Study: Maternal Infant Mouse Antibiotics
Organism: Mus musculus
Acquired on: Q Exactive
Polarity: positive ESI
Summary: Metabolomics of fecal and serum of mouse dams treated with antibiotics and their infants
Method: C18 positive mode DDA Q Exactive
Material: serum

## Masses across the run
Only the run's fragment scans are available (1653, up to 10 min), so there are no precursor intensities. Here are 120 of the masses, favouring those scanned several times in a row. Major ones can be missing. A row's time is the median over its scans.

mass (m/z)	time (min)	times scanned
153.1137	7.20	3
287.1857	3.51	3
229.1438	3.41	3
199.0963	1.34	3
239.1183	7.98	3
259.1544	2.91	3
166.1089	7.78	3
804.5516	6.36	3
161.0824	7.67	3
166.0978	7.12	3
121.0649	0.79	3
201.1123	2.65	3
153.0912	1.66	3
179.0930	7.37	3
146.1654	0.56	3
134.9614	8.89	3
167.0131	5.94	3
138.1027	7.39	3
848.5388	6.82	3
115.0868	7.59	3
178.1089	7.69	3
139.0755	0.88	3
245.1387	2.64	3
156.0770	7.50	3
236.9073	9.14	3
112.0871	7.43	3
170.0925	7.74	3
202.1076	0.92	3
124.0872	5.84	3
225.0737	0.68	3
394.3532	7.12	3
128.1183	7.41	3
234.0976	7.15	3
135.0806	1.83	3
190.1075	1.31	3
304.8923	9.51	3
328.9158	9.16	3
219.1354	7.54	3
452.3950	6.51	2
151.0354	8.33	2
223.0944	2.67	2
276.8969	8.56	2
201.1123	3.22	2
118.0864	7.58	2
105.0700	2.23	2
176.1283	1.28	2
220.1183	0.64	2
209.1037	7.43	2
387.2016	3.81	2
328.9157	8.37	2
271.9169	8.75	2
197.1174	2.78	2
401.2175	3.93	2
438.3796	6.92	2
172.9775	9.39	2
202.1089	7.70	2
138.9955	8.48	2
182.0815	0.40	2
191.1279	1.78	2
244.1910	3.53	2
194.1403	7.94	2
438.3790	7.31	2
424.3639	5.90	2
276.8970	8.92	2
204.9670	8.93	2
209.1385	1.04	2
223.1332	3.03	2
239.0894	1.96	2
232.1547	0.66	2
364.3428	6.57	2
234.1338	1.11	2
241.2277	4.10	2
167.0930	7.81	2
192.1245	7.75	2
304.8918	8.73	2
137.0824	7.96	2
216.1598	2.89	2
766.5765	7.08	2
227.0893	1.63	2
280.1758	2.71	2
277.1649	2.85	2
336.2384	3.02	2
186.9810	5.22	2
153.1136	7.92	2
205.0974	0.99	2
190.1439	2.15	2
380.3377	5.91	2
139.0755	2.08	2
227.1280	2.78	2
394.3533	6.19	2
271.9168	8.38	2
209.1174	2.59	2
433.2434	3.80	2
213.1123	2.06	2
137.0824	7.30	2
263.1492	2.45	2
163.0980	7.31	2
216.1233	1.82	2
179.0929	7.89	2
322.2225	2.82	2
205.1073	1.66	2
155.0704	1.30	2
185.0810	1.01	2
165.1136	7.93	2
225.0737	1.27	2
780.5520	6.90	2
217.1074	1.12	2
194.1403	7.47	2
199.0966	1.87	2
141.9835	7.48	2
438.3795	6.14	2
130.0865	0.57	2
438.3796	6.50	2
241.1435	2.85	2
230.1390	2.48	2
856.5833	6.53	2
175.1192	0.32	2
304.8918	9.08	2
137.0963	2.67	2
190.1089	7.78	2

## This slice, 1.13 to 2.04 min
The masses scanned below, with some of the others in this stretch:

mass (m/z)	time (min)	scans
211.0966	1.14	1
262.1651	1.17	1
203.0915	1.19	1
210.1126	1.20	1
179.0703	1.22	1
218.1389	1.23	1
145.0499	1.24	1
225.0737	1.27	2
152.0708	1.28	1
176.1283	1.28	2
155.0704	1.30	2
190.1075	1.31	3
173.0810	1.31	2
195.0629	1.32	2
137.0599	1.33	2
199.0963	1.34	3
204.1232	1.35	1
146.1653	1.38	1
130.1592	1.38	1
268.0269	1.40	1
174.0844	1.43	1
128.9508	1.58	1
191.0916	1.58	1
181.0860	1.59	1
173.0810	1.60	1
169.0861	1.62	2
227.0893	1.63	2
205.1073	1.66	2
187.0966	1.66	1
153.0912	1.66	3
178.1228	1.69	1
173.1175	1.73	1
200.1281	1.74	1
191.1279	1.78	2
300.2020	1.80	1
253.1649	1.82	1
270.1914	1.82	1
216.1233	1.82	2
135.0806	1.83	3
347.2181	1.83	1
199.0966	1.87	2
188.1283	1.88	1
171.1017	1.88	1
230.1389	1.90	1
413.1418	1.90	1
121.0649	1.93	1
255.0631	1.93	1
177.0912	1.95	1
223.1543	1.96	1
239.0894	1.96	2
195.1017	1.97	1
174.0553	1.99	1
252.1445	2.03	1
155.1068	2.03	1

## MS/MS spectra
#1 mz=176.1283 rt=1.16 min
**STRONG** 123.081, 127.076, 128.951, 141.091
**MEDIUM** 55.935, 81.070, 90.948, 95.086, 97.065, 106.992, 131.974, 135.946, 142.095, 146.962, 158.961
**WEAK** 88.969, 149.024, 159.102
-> Neutral losses: H2O + NH3 to 141.091. Peaks explained: 141.091 C8H13O2+, 127.076 C7H11O2+, 123.081 C8H11O+, 97.065 C6H9O+, 95.086 C7H11+, 81.070 C6H9+. Likely formula C8H14O3 ([M+NH4]+, ion C8H18NO3+). Confidence 0.89.
Structure candidates for C8H14O3 [M+NH4]+, most likely first:
  0.04 5-ethyl-5-[(1R)-1-hydroxyethyl]oxolan-2-one, CCC1(C(C)O)CCC(=O)O1
  0.04 4-ethyl-5-oxohexanoic acid, CCC(CCC(=O)O)C(C)=O
  0.04 6-(1-hydroxyethyl)-5-methyloxan-2-one, CC(O)C1OC(=O)CCC1C
  0.88 something else

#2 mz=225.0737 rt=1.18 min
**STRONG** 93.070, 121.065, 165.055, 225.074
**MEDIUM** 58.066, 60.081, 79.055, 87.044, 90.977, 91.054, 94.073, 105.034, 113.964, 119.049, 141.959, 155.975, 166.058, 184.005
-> Composition C9H14NaO5+; not identified further. This ion alone may not settle the call. Confidence 0.94.

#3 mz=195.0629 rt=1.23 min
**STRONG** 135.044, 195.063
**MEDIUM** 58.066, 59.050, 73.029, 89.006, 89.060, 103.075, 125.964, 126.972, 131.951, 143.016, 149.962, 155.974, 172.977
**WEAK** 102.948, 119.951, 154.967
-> Best ion formula, uncertain: C8H12NaO4+.

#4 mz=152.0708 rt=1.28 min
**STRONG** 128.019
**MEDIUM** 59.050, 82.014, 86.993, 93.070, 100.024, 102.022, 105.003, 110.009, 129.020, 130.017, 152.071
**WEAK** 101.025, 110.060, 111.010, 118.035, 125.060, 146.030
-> Composition C8H10NO2+; not identified further. Some main peaks are unassigned, so the spectrum may be mixed.

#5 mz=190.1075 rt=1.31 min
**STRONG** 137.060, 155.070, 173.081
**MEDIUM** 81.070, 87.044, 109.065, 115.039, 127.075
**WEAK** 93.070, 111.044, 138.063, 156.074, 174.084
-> Composition C8H16NO4+; not identified further. Confidence 1.00.

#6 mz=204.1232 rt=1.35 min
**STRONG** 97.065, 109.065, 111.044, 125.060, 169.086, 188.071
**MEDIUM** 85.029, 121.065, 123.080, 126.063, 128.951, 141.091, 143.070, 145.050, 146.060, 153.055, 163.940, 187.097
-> Neutral losses: NH3 to 187.097, H2O + NH3 to 169.086, C3H9N to 145.050. By mass alone: 145.050 C6H9O4+, 143.070 C7H11O3+, 141.091 C8H13O2+, 97.065 C6H9O+, 85.029 C4H5O2+. Candidate ion formulas, none certain: C9H18NO4+, score 0.71. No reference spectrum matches.

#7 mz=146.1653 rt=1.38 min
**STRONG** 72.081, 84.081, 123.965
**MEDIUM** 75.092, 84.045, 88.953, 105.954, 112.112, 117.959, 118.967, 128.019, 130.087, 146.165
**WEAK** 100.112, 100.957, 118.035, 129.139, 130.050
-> Assigned product ions: 129.139 C7H17N2+, 100.112 C6H14N+, 75.092 C3H11N2+, 72.081 C4H10N+. [M+H]+ of C7H19N3; best candidate, uncertain: spermidine, NCCCCNCCCN. Some main peaks are unassigned, so the spectrum may be mixed.

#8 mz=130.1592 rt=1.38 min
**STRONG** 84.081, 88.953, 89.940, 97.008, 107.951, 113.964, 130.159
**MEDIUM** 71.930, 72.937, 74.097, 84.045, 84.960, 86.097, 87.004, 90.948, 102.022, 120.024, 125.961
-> Neutral losses: C4H8 to 74.097. Best ion formula, uncertain: C8H20N+. A better scan would help confirm this. Some main peaks are unassigned, so the spectrum may be mixed.

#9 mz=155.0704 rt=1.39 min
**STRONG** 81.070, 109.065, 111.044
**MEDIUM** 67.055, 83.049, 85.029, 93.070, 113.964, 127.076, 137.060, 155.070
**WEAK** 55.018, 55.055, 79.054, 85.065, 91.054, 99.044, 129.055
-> Composition C8H11O3+; not identified further. Confidence 1.00.

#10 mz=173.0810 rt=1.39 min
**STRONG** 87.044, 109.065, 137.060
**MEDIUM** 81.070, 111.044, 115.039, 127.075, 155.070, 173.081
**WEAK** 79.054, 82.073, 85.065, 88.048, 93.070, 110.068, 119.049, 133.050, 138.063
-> Composition C8H13O4+; not identified further. Confidence 0.97.

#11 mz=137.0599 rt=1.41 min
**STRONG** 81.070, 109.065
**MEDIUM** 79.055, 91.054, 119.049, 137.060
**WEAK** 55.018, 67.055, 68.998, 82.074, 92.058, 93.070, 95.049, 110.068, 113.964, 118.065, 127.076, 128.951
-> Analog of 4-Methylcatechol (Cc1ccc(O)c(O)c1); mass difference +12.0000, +C. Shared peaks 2, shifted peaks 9. Likely C8H8O2, observed as [M+H]+. The scaffold is a hypothesis.

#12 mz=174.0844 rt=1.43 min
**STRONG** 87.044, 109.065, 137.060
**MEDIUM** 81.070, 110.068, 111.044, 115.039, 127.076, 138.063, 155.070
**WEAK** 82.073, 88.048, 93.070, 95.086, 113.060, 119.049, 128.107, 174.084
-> Composition C8H13O4+; not identified further. What was isolated is the M+1 isotope of that ion. Confidence 0.95.

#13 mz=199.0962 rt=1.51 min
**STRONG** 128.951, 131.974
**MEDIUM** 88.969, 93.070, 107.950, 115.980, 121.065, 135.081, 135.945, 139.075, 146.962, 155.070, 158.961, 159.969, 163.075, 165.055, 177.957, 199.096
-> Neutral losses: 2 H2O to 163.075, C2H4O2 to 139.075, CH2O2 + H2O to 135.081. Fragment formulas: 163.075 C10H11O2+, 135.081 C9H11O+. Likely formula C10H14O4 ([M+H]+, ion C10H15O4+). Some main peaks are unassigned, so the spectrum may be mixed.

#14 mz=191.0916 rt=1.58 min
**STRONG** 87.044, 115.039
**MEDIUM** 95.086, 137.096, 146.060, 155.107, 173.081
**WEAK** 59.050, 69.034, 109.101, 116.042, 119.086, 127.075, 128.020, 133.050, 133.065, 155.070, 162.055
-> Assigned product ions: 173.081 C8H13O4+, 115.039 C5H7O3+, 95.086 C7H11+, 87.044 C4H7O2+. Likely formula C8H14O5 ([M+H]+, ion C8H15O5+). Confidence 0.99.
Structure candidates for C8H14O5 [M+H]+, most likely first:
  0.21 5-(2-hydroxypropoxy)-5-oxopentanoic acid, CC(O)COC(=O)CCCC(=O)O
  0.07 5-(3-hydroxypropoxy)-5-oxopentanoic acid, O=C(O)CCCC(=O)OCCCO
  0.72 something else

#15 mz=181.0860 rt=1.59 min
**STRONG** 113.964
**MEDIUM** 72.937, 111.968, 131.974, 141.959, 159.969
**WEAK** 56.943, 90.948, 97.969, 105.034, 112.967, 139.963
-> Best ion formula, uncertain: C10H13O3+. Some main peaks are unassigned, so the spectrum may be mixed.

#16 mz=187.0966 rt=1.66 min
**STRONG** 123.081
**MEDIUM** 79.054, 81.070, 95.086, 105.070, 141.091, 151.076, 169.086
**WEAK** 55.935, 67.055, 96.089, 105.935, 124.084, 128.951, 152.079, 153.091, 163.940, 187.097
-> Fragment formulas: 123.081 C8H11O+, 95.086 C7H11+. Composition C9H15O4+; not identified further. Confidence 1.00.

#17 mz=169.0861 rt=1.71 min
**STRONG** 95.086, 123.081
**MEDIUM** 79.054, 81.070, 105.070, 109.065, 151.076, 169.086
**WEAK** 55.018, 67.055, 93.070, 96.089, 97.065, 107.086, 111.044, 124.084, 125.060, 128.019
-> Composition C9H13O3+; not identified further. Confidence 1.00.

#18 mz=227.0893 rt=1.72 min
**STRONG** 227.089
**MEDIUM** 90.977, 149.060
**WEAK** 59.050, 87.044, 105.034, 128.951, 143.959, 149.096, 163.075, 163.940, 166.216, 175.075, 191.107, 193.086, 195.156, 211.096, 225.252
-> Likely formula C9H16O5 ([M+Na]+, ion C9H16NaO5+). This ion alone may not settle the call. Confidence 0.92.

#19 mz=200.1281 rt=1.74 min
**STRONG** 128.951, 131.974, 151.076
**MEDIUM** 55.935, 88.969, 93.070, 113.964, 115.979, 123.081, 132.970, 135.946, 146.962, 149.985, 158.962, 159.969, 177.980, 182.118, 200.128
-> Neutral losses: H2O to 182.118. Best ion formula, uncertain: C10H18NO3+. This ion alone may not settle the call. Some main peaks are unassigned, so the spectrum may be mixed.

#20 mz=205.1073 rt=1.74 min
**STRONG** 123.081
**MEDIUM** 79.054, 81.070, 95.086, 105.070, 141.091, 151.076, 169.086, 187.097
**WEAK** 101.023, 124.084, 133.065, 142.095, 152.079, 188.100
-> Appears at about the same time as scan 18, and together they fit one molecule, C9H16O5, as [M+Na]+ there and [M+H]+ here. So this ion is probably C9H17O5+.

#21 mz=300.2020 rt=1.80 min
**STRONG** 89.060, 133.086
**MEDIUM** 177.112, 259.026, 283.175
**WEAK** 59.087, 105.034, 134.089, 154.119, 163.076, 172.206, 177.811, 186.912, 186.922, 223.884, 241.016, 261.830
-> Fragment formulas: 283.175 C12H27O7+, 133.086 C6H13O3+, 89.060 C4H9O2+. [M+NH4]+ of C12H26O7: Hexaethylene glycol, OCCOCCOCCOCCOCCOCCO. Confidence 0.93. Likely class: Organooxygen compounds.
Structure candidates for C12H26O7 [M+NH4]+, most likely first:
  0.93 Hexaethylene glycol, OCCOCCOCCOCCOCCOCCO
  0.07 something else

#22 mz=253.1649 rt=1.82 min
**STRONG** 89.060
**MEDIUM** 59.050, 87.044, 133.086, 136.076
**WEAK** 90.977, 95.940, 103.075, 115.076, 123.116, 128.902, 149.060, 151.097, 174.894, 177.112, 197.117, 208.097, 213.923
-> Fragments: 133.086 C6H13O3+, 89.060 C4H9O2+. Likely formula C11H24O6 ([M+H]+, ion C11H25O6+). Confidence 0.94. Likely class: Organooxygen compounds.
Structure candidates for C11H24O6 [M+H]+, most likely first:
  0.10 OCCCOCCOCCOCCOCCO (in silico)
  0.05 2,5,8,11,14-Pentaoxahexadecan-16-ol, COCCOCCOCCOCCOCCO
  0.85 something else

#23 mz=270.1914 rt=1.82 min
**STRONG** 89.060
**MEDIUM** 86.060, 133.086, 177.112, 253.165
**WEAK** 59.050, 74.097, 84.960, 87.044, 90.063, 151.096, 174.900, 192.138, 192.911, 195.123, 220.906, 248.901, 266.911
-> Appears at about the same time as scan 22, and together they fit one molecule, C11H24O6, as [M+H]+ there and [M+NH4]+ here. So this ion is probably C11H28NO6+.
Structure candidates for C11H24O6 [M+NH4]+, most likely first:
  0.10 CC(CO)OCCOCCOCCOCCO (in silico)
  0.10 CC(O)COCCOCCOCCOCCO
  0.07 2,5,8,11,14-Pentaoxahexadecan-16-ol, COCCOCCOCCOCCOCCO
  0.73 something else

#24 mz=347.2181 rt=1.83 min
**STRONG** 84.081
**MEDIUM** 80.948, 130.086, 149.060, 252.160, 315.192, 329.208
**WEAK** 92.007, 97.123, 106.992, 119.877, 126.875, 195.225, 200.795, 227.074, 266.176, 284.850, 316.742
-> Neutral losses: H2O to 329.208, CH4O to 315.192. Fragments: 329.208 C16H29N2O5+, 315.192 C15H27N2O5+, 84.081 C5H10N+. [M+H]+ of C16H30N2O6; best candidate, uncertain: CC(C)(C)OC(=O)NCCCCC(NC(=O)OC(C)(C)C)C(=O)O. Confidence 0.56.
Structure candidates for C16H30N2O6 [M+H]+, most likely first:
  0.56 CC(C)(C)OC(=O)NCCCCC(NC(=O)OC(C)(C)C)C(=O)O
  0.44 something else

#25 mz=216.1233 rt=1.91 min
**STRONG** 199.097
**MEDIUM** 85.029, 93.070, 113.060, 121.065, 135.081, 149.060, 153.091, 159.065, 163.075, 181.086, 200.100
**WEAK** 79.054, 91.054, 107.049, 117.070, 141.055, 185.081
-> Composition C10H18NO4+; not identified further. Confidence 1.00.

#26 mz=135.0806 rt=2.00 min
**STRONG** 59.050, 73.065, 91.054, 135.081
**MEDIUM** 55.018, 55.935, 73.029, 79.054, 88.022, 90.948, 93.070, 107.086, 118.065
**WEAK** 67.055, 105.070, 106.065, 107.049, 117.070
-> Fragments: 93.070 C7H9+, 91.054 C7H7+, 79.054 C6H7+, 59.050 C3H7O+. Composition C9H11O+; not identified further. Confidence 1.00.

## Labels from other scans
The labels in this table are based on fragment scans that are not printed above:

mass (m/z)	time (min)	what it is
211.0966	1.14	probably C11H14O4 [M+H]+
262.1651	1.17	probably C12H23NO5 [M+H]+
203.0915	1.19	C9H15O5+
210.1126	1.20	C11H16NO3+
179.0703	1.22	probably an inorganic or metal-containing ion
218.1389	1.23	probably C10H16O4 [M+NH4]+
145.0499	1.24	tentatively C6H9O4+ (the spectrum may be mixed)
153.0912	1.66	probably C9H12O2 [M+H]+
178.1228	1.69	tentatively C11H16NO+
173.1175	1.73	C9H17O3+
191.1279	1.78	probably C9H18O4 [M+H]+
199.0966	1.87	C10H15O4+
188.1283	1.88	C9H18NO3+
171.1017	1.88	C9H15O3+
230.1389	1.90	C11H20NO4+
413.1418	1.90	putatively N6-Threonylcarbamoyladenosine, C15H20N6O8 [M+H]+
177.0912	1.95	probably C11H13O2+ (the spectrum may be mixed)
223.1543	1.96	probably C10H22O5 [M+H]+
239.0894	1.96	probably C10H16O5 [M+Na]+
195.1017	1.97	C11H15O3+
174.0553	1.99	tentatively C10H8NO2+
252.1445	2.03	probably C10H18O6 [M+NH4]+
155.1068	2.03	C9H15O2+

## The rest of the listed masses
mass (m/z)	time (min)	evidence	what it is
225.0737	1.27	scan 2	probably C9H14NaO5+
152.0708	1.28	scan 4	probably C8H10NO2+ (the spectrum may be mixed)
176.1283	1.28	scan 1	probably C8H14O3 [M+NH4]+
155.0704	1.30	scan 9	C8H11O3+
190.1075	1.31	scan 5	C8H16NO4+
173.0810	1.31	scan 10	C8H13O4+
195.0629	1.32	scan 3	tentatively C8H12NaO4+
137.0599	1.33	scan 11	probably C8H8O2 [M+H]+
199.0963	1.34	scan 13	probably C10H14O4 [M+H]+ (the spectrum may be mixed)
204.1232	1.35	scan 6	unlabelled
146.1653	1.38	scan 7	tentatively spermidine, C7H19N3 [M+H]+ (the spectrum may be mixed)
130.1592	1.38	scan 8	tentatively C8H20N+ (the spectrum may be mixed)
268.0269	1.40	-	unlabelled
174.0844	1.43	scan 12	perhaps an isotope peak of C8H13O4+
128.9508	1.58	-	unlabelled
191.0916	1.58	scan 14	probably C8H14O5 [M+H]+
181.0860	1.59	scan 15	tentatively C10H13O3+ (the spectrum may be mixed)
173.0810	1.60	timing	probably [M+H-H2O]+ of the molecule that gives 191.0916 (C8H14O5)
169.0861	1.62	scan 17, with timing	probably [M+H-2H2O]+ of the molecule that gives 205.1073 (C9H16O5)
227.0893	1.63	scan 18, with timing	probably [M+Na]+ of the molecule that gives 205.1073 (C9H16O5)
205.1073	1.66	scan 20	probably C9H16O5 [M+H]+
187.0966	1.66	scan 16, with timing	probably [M+H-H2O]+ of the molecule that gives 205.1073 (C9H16O5)
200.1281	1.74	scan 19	tentatively C10H18NO3+ (the spectrum may be mixed)
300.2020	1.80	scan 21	Hexaethylene glycol, C12H26O7 [M+NH4]+, usually a lab contaminant
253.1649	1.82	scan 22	probably C11H24O6 [M+H]+
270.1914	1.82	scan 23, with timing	probably [M+NH4]+ of the molecule that gives 253.1649 (C11H24O6)
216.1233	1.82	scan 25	C10H18NO4+
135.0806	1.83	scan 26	C9H11O+
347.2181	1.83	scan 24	tentatively CC(C)(C)OC(=O)NCCCCC(NC(=O)OC(C)(C)C)C(=O)O, C16H30N2O6 [M+H]+
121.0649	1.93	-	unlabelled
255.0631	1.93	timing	probably [M+K]+ of the molecule that gives 239.0894 (C10H16O5)

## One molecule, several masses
- At 1.58 min, 2 masses probably come from one molecule, C8H14O5: 191.0916 [M+H]+ and 173.0810 [M+H-H2O]+.
- At 1.66 min, 4 masses probably come from one molecule, C9H16O5: 205.1073 [M+H]+, 227.0893 [M+Na]+, 187.0966 [M+H-H2O]+ and 169.0861 [M+H-2H2O]+.
- At 1.82 min, 2 masses probably come from one molecule, C11H24O6: 253.1649 [M+H]+ and 270.1914 [M+NH4]+.
- At 1.96 min, 2 masses probably come from one molecule, C10H16O5: 239.0894 [M+Na]+ and 255.0631 [M+K]+.